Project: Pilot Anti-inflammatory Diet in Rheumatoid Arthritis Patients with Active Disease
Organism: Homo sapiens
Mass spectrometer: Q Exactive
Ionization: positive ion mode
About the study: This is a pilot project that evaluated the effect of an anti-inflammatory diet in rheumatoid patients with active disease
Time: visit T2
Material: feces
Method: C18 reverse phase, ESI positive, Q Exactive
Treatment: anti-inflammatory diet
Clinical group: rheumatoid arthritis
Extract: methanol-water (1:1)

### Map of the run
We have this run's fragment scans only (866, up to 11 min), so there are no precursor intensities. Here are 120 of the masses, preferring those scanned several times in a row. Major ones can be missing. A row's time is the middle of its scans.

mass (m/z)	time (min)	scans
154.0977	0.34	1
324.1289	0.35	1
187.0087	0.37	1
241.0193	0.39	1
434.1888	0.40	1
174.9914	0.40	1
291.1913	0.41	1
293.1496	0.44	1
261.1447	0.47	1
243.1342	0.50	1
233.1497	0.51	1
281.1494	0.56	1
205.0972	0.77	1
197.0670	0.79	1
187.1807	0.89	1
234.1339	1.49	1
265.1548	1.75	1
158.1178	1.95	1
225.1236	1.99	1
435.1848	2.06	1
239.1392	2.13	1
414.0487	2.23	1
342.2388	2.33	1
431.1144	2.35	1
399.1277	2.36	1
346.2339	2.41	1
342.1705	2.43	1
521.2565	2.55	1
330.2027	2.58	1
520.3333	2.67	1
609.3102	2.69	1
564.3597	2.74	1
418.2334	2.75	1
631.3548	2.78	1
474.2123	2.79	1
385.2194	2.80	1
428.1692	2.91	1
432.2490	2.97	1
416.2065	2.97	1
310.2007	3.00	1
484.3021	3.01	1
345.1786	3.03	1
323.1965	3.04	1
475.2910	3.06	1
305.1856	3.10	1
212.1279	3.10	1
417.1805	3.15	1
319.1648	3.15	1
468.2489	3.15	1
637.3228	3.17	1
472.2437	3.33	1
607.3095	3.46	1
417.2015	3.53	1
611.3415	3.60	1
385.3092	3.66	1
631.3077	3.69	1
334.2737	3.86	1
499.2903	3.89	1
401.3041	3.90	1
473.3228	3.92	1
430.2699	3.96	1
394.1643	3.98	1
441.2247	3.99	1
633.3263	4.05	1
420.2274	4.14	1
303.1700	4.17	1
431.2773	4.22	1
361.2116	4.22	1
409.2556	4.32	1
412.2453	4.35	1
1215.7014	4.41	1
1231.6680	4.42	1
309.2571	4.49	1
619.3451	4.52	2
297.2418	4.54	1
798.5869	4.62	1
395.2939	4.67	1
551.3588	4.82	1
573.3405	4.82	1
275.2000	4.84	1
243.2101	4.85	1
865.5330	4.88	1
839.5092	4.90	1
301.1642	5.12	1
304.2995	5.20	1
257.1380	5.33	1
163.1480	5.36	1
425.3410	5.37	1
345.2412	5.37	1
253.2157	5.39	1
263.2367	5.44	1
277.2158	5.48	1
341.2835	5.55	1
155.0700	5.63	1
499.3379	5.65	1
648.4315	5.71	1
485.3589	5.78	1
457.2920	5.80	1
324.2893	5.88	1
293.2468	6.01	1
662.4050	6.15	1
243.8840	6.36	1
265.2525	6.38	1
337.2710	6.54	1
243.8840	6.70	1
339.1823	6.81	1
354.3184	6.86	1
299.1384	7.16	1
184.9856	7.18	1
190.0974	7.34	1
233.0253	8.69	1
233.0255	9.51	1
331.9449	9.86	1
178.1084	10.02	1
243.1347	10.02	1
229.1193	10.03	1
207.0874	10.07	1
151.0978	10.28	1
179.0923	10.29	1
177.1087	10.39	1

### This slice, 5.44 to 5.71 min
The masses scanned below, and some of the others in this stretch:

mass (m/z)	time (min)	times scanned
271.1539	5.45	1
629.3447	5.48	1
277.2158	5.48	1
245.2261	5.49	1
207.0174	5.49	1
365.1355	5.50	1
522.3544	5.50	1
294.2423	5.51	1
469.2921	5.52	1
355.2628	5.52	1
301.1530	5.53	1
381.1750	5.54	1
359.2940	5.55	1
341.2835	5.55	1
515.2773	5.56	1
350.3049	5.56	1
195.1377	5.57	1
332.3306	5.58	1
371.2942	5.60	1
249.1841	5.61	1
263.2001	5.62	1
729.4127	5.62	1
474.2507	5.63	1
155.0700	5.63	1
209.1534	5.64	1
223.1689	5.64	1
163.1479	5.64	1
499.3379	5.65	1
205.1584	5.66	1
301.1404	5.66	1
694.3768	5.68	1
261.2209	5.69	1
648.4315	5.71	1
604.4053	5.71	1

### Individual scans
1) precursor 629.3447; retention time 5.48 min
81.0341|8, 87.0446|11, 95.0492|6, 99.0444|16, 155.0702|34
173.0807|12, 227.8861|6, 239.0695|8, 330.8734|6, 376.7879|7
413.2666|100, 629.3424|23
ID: Low-mass fragments fit 99.0444 C5H7O2+, 95.0492 C6H7O+, 87.0446 C4H7O2+, 81.0341 C5H5O+. Formula candidates: C32H54O10P+ 0.28. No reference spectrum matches.

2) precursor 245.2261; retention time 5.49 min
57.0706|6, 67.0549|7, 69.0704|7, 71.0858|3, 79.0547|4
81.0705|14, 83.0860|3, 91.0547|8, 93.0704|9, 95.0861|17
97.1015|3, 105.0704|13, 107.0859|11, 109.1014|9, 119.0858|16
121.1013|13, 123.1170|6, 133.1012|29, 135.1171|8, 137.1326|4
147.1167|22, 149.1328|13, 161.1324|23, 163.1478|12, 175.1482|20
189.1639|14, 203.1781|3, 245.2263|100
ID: Composition C18H29+; not identified further. (p = 1.00).
Annotated peaks:
- 57.0706: C4H9+
- 67.0549: C5H7+
- 69.0704: C5H9+
- 71.0858: C5H11+
- 79.0547: C6H7+
- 81.0705: C6H9+
- 83.0860: C6H11+
- 91.0547: C7H7+
- 93.0704: C7H9+
- 95.0861: C7H11+
- 97.1015: C7H13+
- 105.0704: C8H9+
- 107.0859: C8H11+
- 109.1014: C8H13+
- 119.0858: C9H11+
- 121.1013: C9H13+
- 123.1170: C9H15+
- 133.1012: C10H13+
- 135.1171: C10H15+
- 137.1326: C10H17+
- 147.1167: C11H15+ loss of C7H14
- 149.1328: C11H17+ loss of C7H12
- 161.1324: C12H17+ loss of C6H12
- 163.1478: C12H19+ loss of C6H10
- 175.1482: C13H19+ loss of C5H10
- 189.1639: C14H21+ loss of C4H8
- 245.2263: C18H29+ (precursor)

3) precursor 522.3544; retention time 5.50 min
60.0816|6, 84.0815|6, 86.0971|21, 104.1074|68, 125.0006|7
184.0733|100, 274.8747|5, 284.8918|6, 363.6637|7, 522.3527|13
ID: Lipid: LPC 18:1 (C26H52NO7P, [M+H]+).
Annotated peaks:
- 60.0816: C3H10N+
- 84.0815: C5H10N+
- 86.0971: C5H12N+
- 104.1074: C5H14NO+
- 125.0006: C2H6O4P+
- 184.0733: C5H15NO4P+
- 522.3527: C26H53NO7P+ (precursor)

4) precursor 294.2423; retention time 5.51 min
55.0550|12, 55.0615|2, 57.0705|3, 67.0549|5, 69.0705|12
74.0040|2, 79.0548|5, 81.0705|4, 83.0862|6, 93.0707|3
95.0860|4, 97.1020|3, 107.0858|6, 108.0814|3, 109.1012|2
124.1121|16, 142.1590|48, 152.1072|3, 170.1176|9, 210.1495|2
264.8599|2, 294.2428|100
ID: Composition C18H32NO2+; not identified further. (p = 0.98).
Annotated peaks:
- 55.0550: C4H7+
- 57.0705: C4H9+
- 67.0549: C5H7+
- 69.0705: C5H9+
- 79.0548: C6H7+
- 81.0705: C6H9+
- 83.0862: C6H11+
- 93.0707: C7H9+
- 95.0860: C7H11+
- 97.1020: C7H13+
- 107.0858: C8H11+
- 108.0814: C7H10N+
- 109.1012: C8H13+
- 124.1121: C8H14N+
- 142.1590: C9H20N+
- 152.1072: C9H14NO+
- 170.1176: C9H16NO2+
- 210.1495: C12H20NO2+ loss of C6H12
- 294.2428: C18H32NO2+ (precursor)

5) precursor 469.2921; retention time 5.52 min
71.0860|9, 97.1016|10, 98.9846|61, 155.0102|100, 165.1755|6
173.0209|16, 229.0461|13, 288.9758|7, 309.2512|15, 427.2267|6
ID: Tentatively the lipid LPG O-16:1 (C22H45O8P, [M+H]+). (p = 0.68).
Annotated peaks:
- 71.0860: C5H11+
- 97.1016: C7H13+
- 98.9846: H4O4P+
- 155.0102: C3H8O5P+
- 173.0209: C3H10O6P+

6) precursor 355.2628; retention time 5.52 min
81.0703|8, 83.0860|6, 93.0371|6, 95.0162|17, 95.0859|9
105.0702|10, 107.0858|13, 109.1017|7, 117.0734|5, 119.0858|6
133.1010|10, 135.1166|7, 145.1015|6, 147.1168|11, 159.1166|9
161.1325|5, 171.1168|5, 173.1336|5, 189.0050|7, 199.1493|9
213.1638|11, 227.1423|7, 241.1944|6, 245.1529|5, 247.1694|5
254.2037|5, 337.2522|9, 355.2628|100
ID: Likely formula C24H38O4 ([M+H-2H2O]+, ion C24H35O2+). (p = 0.74). Likely class: Steroids and steroid derivatives.
Annotated peaks:
- 81.0703: C6H9+
- 83.0860: C6H11+
- 95.0859: C7H11+
- 105.0702: C8H9+
- 107.0858: C8H11+
- 109.1017: C8H13+
- 119.0858: C9H11+
- 133.1010: C10H13+
- 135.1166: C10H15+
- 145.1015: C11H13+
- 147.1168: C11H15+
- 159.1166: C12H15+
- 161.1325: C12H17+
- 171.1168: C13H15+
- 173.1336: C13H17+
- 199.1493: C15H19+
- 213.1638: C16H21+
- 241.1944: C18H25+
- 245.1529: C16H21O2+
- 247.1694: C16H23O2+
- 254.2037: C19H26+•
- 337.2522: C24H33O+ loss of H2O
- 355.2628: C24H35O2+ (precursor)

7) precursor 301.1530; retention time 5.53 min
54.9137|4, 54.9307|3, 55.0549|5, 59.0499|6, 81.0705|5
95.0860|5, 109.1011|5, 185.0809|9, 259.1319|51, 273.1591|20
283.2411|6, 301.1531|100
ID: Losses from the precursor: CO to 273.1591. Low-mass fragments fit 109.1011 C8H13+, 95.0860 C7H11+, 81.0705 C6H9+, 59.0499 C3H7O+, 55.0549 C4H7+. No confident formula. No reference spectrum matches.

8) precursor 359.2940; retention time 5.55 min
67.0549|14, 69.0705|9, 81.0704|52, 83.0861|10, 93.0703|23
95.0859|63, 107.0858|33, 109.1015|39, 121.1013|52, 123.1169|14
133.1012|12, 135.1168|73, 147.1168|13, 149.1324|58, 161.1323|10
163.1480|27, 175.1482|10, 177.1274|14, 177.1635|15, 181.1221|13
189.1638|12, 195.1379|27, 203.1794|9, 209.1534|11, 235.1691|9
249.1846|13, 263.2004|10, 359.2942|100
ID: Putatively Lithocholic acid (C24H40O3, [M+H-H2O]+): CC(CCC(=O)O)C1CCC2C3CCC4CC(O)CCC4(C)C3CCC12C.
Annotated peaks:
- 67.0549: C5H7+
- 69.0705: C5H9+
- 81.0704: C6H9+
- 83.0861: C6H11+
- 93.0703: C7H9+
- 95.0859: C7H11+
- 107.0858: C8H11+
- 109.1015: C8H13+
- 121.1013: C9H13+
- 123.1169: C9H15+
- 133.1012: C10H13+
- 135.1168: C10H15+
- 147.1168: C11H15+
- 149.1324: C11H17+
- 161.1323: C12H17+
- 163.1480: C12H19+
- 175.1482: C13H19+
- 177.1274: C12H17O+
- 177.1635: C13H21+
- 181.1221: C11H17O2+
- 189.1638: C14H21+
- 195.1379: C12H19O2+
- 203.1794: C15H23+
- 209.1534: C13H21O2+
- 235.1691: C15H23O2+
- 249.1846: C16H25O2+
- 263.2004: C17H27O2+ loss of C7H12
- 359.2942: C24H39O2+ (precursor)

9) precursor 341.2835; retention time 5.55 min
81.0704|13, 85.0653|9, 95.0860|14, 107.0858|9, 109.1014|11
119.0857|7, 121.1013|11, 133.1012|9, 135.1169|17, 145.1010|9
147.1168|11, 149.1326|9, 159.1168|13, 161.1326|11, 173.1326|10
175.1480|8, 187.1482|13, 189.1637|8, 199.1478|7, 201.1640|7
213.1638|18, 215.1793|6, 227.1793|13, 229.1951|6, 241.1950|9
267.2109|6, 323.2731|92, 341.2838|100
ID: Elutes with scan 8, and together they fit one molecule, C24H40O3, as [M+H-H2O]+ there and [M+H-2H2O]+ here. The ion is then C24H37O+.
Candidates, with the chance of each:
- 4% CC(CCC=O)C1CCC2C3CCC4CC(O)CCC4(C)C3=CCC12C as [M+H-H2O]+
- 3% CC(=O)CCCC1CCC2C3CC=C4CC(O)CCC4(C)C3CCC12C as [M+H-H2O]+
- 3% Lithocholic acid, CC(CCC(=O)O)C1CCC2C3CCC4CC(O)CCC4(C)C3CCC12C as [M+H-2H2O]+
- 90% none of these
Annotated peaks:
- 81.0704: C6H9+
- 85.0653: C5H9O+
- 95.0860: C7H11+
- 107.0858: C8H11+
- 109.1014: C8H13+
- 119.0857: C9H11+
- 121.1013: C9H13+
- 133.1012: C10H13+
- 135.1169: C10H15+
- 145.1010: C11H13+
- 147.1168: C11H15+
- 149.1326: C11H17+
- 159.1168: C12H15+
- 161.1326: C12H17+
- 173.1326: C13H17+
- 175.1480: C13H19+
- 187.1482: C14H19+
- 189.1637: C14H21+
- 199.1478: C15H19+
- 201.1640: C15H21+
- 213.1638: C16H21+
- 215.1793: C16H23+
- 227.1793: C17H23+
- 229.1951: C17H25+
- 241.1950: C18H25+
- 267.2109: C20H27+ loss of C4H10O
- 323.2731: C24H35+ loss of H2O
- 341.2838: C24H37O+ (precursor)

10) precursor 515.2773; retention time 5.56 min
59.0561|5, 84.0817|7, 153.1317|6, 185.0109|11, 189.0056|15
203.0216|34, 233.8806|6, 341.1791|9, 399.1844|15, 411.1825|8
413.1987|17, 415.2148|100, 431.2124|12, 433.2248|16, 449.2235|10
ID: Tentative composition C31H40NaO5+. This ion alone may not settle the call. Much of the strong signal is not assigned to this ion.

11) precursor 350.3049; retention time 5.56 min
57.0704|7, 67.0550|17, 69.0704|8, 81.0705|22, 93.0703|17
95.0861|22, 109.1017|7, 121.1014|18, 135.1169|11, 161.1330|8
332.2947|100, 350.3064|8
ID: Composition C22H40NO2+; not identified further. (p = 1.00).
Annotated peaks:
- 57.0704: C4H9+
- 67.0550: C5H7+
- 69.0704: C5H9+
- 81.0705: C6H9+
- 93.0703: C7H9+
- 95.0861: C7H11+
- 109.1017: C8H13+
- 121.1014: C9H13+
- 135.1169: C10H15+
- 161.1330: C12H17+
- 332.2947: C22H38NO+ loss of H2O
- 350.3064: C22H40NO2+ (precursor)

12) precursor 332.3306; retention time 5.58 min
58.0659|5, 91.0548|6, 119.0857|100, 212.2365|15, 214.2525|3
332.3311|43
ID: Likely dodecyl-[(4-ethylphenyl)methyl]-dimethylazanium, CCCCCCCCCCCC[N+](C)(C)Cc1ccc(CC)cc1 or a close isomer (C23H42N, [M]+). (p = 0.72). Likely class: Benzene and substituted derivatives.
Annotated peaks:
- 58.0659: C3H8N+
- 91.0548: C7H7+
- 119.0857: C9H11+
- 332.3311: C23H42N+ (precursor)

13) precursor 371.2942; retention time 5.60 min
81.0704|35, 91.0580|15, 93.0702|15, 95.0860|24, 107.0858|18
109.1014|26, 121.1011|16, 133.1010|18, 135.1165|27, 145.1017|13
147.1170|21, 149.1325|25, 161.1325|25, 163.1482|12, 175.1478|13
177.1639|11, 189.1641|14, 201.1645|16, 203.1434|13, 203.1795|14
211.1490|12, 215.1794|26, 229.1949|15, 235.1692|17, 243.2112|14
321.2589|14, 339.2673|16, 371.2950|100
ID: Composition C25H39O2+; not identified further. (p = 1.00).
Annotated peaks:
- 81.0704: C6H9+
- 93.0702: C7H9+
- 95.0860: C7H11+
- 107.0858: C8H11+
- 109.1014: C8H13+
- 121.1011: C9H13+
- 133.1010: C10H13+
- 135.1165: C10H15+
- 145.1017: C11H13+
- 147.1170: C11H15+
- 149.1325: C11H17+
- 161.1325: C12H17+
- 163.1482: C12H19+
- 175.1478: C13H19+
- 177.1639: C13H21+
- 189.1641: C14H21+
- 201.1645: C15H21+
- 203.1434: C14H19O+
- 203.1795: C15H23+
- 211.1490: C16H19+
- 215.1794: C16H23+
- 229.1949: C17H25+
- 235.1692: C15H23O2+
- 243.2112: C18H27+
- 321.2589: C24H33+
- 339.2673: C24H35O+ loss of CH4O
- 371.2950: C25H39O2+ (precursor)

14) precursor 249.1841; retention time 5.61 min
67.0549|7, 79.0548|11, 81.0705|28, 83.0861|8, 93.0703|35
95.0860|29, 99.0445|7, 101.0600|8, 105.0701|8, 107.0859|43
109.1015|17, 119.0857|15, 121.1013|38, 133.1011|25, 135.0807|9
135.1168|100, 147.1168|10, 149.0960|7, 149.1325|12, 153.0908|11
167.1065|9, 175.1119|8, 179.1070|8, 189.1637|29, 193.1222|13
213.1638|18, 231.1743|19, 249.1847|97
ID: Composition C16H25O2+; not identified further. (p = 1.00).
Annotated peaks:
- 67.0549: C5H7+
- 79.0548: C6H7+
- 81.0705: C6H9+
- 83.0861: C6H11+
- 93.0703: C7H9+
- 95.0860: C7H11+
- 99.0445: C5H7O2+
- 101.0600: C5H9O2+
- 105.0701: C8H9+
- 107.0859: C8H11+
- 109.1015: C8H13+
- 119.0857: C9H11+
- 121.1013: C9H13+
- 133.1011: C10H13+
- 135.0807: C9H11O+
- 135.1168: C10H15+
- 147.1168: C11H15+
- 149.0960: C10H13O+
- 149.1325: C11H17+
- 153.0908: C9H13O2+ loss of C7H12
- 167.1065: C10H15O2+ loss of C6H10
- 175.1119: C12H15O+ loss of C4H10O
- 179.1070: C11H15O2+ loss of C5H10
- 189.1637: C14H21+ loss of C2H4O2
- 193.1222: C12H17O2+ loss of C4H8
- 213.1638: C16H21+ loss of 2 H2O
- 231.1743: C16H23O+ loss of H2O
- 249.1847: C16H25O2+ (precursor)

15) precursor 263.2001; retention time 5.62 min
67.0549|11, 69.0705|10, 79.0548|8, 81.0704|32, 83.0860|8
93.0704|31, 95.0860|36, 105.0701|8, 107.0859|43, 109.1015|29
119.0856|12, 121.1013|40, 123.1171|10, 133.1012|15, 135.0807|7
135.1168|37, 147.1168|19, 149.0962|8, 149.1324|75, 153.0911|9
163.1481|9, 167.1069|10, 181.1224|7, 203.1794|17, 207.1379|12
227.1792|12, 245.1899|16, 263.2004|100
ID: Composition C17H27O2+; not identified further. (p = 1.00).
Annotated peaks:
- 67.0549: C5H7+
- 69.0705: C5H9+
- 79.0548: C6H7+
- 81.0704: C6H9+
- 83.0860: C6H11+
- 93.0704: C7H9+
- 95.0860: C7H11+
- 105.0701: C8H9+
- 107.0859: C8H11+
- 109.1015: C8H13+
- 119.0856: C9H11+
- 121.1013: C9H13+
- 123.1171: C9H15+
- 133.1012: C10H13+
- 135.0807: C9H11O+
- 135.1168: C10H15+
- 147.1168: C11H15+
- 149.0962: C10H13O+
- 149.1324: C11H17+
- 153.0911: C9H13O2+
- 163.1481: C12H19+
- 167.1069: C10H15O2+ loss of C7H12
- 181.1224: C11H17O2+ loss of C6H10
- 203.1794: C15H23+ loss of C2H4O2
- 207.1379: C13H19O2+ loss of C4H8
- 227.1792: C17H23+ loss of 2 H2O
- 245.1899: C17H25O+ loss of H2O
- 263.2004: C17H27O2+ (precursor)

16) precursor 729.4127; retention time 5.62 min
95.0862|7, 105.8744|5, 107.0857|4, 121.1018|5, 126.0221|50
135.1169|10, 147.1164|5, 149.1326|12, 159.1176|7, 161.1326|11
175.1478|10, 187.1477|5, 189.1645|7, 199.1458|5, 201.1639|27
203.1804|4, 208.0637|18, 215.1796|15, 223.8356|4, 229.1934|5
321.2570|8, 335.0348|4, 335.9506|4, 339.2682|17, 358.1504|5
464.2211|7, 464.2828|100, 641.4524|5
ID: Low-mass fragments fit 161.1326 C12H17+, 159.1176 C12H15+, 149.1326 C11H17+, 147.1164 C11H15+, 135.1169 C10H15+, 121.1018 C9H13+, 95.0862 C7H11+. No confident formula. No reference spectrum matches.

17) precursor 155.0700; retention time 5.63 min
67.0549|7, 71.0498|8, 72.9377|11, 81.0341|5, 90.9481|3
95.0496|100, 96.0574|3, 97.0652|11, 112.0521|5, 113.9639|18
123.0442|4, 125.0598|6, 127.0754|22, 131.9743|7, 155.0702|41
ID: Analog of 3,4-Dimethoxy-5-hydroxybenzaldehyde (COc1cc(C=O)cc(O)c1OC); mass difference -27.9949, -CO. That gives C8H10O3 ([M+H]+). The link is tentative.
Annotated peaks:
- 67.0549: C5H7+ loss of C3H4O3
- 95.0496: C6H7O+ loss of C2H4O2
- 123.0442: C7H7O2+ loss of CH4O
- 127.0754: C7H11O2+ loss of CO
- 155.0702: C8H11O3+ (precursor)

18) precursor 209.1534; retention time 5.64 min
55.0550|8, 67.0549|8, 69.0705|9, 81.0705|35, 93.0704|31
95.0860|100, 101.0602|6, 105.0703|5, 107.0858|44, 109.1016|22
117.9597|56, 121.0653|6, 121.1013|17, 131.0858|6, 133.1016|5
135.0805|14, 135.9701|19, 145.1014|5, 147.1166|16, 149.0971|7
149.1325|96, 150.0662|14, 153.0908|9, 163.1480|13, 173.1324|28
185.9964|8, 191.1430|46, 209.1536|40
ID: Composition C13H21O2+; not identified further. (p = 1.00).
Annotated peaks:
- 55.0550: C4H7+
- 67.0549: C5H7+
- 69.0705: C5H9+
- 81.0705: C6H9+
- 93.0704: C7H9+
- 95.0860: C7H11+
- 101.0602: C5H9O2+
- 105.0703: C8H9+
- 107.0858: C8H11+
- 109.1016: C8H13+
- 121.0653: C8H9O+ loss of C5H12O
- 121.1013: C9H13+ loss of C4H8O2
- 131.0858: C10H11+
- 133.1016: C10H13+ loss of C3H8O2
- 135.0805: C9H11O+ loss of C4H10O
- 145.1014: C11H13+
- 147.1166: C11H15+ loss of C2H6O2
- 149.0971: C10H13O+ loss of C3H8O
- 149.1325: C11H17+ loss of C2H4O2
- 153.0908: C9H13O2+ loss of C4H8
- 163.1480: C12H19+ loss of CH2O2
- 173.1324: C13H17+ loss of 2 H2O
- 191.1430: C13H19O+ loss of H2O
- 209.1536: C13H21O2+ (precursor)

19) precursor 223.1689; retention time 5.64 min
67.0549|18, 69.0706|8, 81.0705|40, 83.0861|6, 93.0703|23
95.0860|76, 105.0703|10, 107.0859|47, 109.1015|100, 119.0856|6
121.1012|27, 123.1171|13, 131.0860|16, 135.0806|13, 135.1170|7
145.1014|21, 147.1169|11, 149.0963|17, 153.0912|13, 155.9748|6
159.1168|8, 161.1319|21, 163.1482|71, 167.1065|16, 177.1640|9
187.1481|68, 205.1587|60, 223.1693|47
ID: Level 3: related to the [M+H-H2O]+ ion of 5-hydroxyculmorin, CC1(C)C(O)CCC2(C)C3C(O)CC2(C)C(O)C31, with -CH2 (-14.0157 Da). Ion formula C14H23O2+. Treat the relationship as a lead only.
Annotated peaks:
- 67.0549: C5H7+
- 69.0706: C5H9+
- 81.0705: C6H9+
- 83.0861: C6H11+
- 93.0703: C7H9+
- 95.0860: C7H11+
- 105.0703: C8H9+
- 107.0859: C8H11+
- 109.1015: C8H13+
- 119.0856: C9H11+
- 121.1012: C9H13+
- 123.1171: C9H15+
- 135.0806: C9H11O+ loss of C5H12O
- 135.1170: C10H15+ loss of C4H8O2
- 145.1014: C11H13+
- 147.1169: C11H15+ loss of C3H8O2
- 149.0963: C10H13O+ loss of C4H10O
- 159.1168: C12H15+
- 161.1319: C12H17+ loss of C2H6O2
- 163.1482: C12H19+ loss of C2H4O2
- 177.1640: C13H21+ loss of CH2O2
- 187.1481: C14H19+ loss of 2 H2O
- 205.1587: C14H21O+ loss of H2O
- 223.1693: C14H23O2+ (precursor)

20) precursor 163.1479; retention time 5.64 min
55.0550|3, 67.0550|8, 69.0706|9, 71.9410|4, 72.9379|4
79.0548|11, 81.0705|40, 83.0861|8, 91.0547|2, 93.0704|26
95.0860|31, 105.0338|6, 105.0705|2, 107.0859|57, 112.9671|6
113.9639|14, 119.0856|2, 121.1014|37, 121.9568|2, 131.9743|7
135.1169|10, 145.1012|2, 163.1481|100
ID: Composition C12H19+; not identified further. (p = 0.99).
Annotated peaks:
- 55.0550: C4H7+
- 67.0550: C5H7+ loss of C7H12
- 69.0706: C5H9+ loss of C7H10
- 79.0548: C6H7+ loss of C6H12
- 81.0705: C6H9+ loss of C6H10
- 83.0861: C6H11+ loss of C6H8
- 93.0704: C7H9+ loss of C5H10
- 95.0860: C7H11+ loss of C5H8
- 107.0859: C8H11+ loss of C4H8
- 121.1014: C9H13+ loss of C3H6
- 135.1169: C10H15+ loss of C2H4
- 163.1481: C12H19+ (precursor)

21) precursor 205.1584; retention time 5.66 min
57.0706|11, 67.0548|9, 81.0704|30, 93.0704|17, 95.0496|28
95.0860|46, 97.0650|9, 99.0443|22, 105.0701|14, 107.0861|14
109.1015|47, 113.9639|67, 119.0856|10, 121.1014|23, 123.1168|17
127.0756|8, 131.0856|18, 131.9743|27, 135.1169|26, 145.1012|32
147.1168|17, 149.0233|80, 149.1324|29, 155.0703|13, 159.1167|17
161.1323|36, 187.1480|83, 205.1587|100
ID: Composition C14H21O+; not identified further. This scan alone may not settle the call. (p = 0.98).
Annotated peaks:
- 57.0706: C4H9+
- 67.0548: C5H7+
- 81.0704: C6H9+
- 93.0704: C7H9+
- 95.0496: C6H7O+
- 95.0860: C7H11+
- 97.0650: C6H9O+
- 105.0701: C8H9+
- 107.0861: C8H11+ loss of C6H10O
- 109.1015: C8H13+ loss of C6H8O
- 119.0856: C9H11+ loss of C5H10O
- 121.1014: C9H13+ loss of C5H8O
- 123.1168: C9H15+ loss of C5H6O
- 131.0856: C10H11+ loss of C4H10O
- 135.1169: C10H15+ loss of C4H6O
- 145.1012: C11H13+ loss of C3H8O
- 147.1168: C11H15+ loss of C3H6O
- 149.1324: C11H17+ loss of C3H4O
- 159.1167: C12H15+ loss of C2H6O
- 161.1323: C12H17+ loss of C2H4O
- 187.1480: C14H19+ loss of H2O
- 205.1587: C14H21O+ (precursor)

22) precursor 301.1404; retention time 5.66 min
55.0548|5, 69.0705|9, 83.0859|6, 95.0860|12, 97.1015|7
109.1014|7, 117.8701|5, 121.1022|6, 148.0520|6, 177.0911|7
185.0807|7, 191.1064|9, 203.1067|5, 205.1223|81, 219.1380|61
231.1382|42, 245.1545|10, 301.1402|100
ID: Tentative composition C16H22NaO4+. This scan alone may not settle the call. (p = 0.80).
Annotated peaks:
- 55.0548: C4H7+
- 69.0705: C5H9+
- 83.0859: C6H11+
- 95.0860: C7H11+
- 97.1015: C7H13+
- 109.1014: C8H13+
- 121.1022: C9H13+
- 177.0911: C11H13O2+
- 185.0807: C9H13O4+
- 191.1064: C12H15O2+
- 203.1067: C13H15O2+ loss of C3H7NaO2
- 205.1223: C13H17O2+ loss of C3H5NaO2
- 219.1380: C14H19O2+ loss of C2H3NaO2
- 231.1382: C15H19O2+ loss of CH3NaO2
- 301.1402: C16H22NaO4+ (precursor)

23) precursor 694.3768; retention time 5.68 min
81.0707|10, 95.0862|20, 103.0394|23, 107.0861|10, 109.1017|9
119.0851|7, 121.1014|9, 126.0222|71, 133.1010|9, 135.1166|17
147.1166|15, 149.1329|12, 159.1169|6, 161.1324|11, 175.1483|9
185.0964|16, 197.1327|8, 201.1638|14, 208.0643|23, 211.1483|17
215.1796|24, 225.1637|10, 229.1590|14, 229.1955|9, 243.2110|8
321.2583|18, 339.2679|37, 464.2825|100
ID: Low-mass fragments fit 161.1324 C12H17+, 159.1169 C12H15+, 149.1329 C11H17+, 147.1166 C11H15+, 135.1166 C10H15+, 133.1010 C10H13+, 121.1014 C9H13+, 119.0851 C9H11+, 109.1017 C8H13+, 107.0861 C8H11+, 103.0394 C4H7O3+, 95.0862 C7H11+, 81.0707 C6H9+. No confident formula. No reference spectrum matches.

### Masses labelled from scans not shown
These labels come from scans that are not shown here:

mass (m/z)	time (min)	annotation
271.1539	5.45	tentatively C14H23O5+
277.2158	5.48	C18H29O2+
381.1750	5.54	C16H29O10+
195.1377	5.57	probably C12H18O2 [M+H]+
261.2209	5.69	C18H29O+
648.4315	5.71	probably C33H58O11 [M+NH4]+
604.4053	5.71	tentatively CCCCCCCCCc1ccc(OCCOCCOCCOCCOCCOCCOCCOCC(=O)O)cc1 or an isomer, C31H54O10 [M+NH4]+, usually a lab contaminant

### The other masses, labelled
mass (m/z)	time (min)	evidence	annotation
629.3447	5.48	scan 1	unassigned
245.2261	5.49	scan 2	C18H29+
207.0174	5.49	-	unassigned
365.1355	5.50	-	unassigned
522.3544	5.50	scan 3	LPC 18:1, C26H52NO7P [M+H]+
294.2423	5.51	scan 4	C18H32NO2+
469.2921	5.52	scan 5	tentatively LPG O-16:1, C22H45O8P [M+H]+
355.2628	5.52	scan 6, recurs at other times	probably C24H38O4 [M+H-2H2O]+ (perhaps background, or a peak's tail)
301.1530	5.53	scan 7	unassigned
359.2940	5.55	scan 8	putatively Lithocholic acid, C24H40O3 [M+H-H2O]+
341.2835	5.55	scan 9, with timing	probably [M+H-2H2O]+ of the molecule that gives 359.2940 (putatively Lithocholic acid)
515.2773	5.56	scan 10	tentatively C31H40NaO5+ (the spectrum may be mixed)
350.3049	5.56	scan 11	C22H40NO2+
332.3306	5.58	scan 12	likely dodecyl-[(4-ethylphenyl)methyl]-dimethylazanium or an isomer, C23H42N [M]+, usually a lab contaminant
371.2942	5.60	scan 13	C25H39O2+
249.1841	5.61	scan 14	C16H25O2+
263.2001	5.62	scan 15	C17H27O2+
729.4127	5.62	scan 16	unassigned
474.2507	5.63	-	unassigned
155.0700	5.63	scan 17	probably C8H10O3 [M+H]+
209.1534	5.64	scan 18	C13H21O2+
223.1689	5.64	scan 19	C14H23O2+
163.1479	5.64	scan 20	C12H19+
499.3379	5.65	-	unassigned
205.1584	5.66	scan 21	probably C14H21O+
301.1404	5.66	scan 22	tentatively C16H22NaO4+
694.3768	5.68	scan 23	unassigned

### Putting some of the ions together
- At 5.55 min, 2 masses probably come from one molecule, putatively Lithocholic acid (C24H40O3): 359.2940 [M+H-H2O]+ and 341.2835 [M+H-2H2O]+.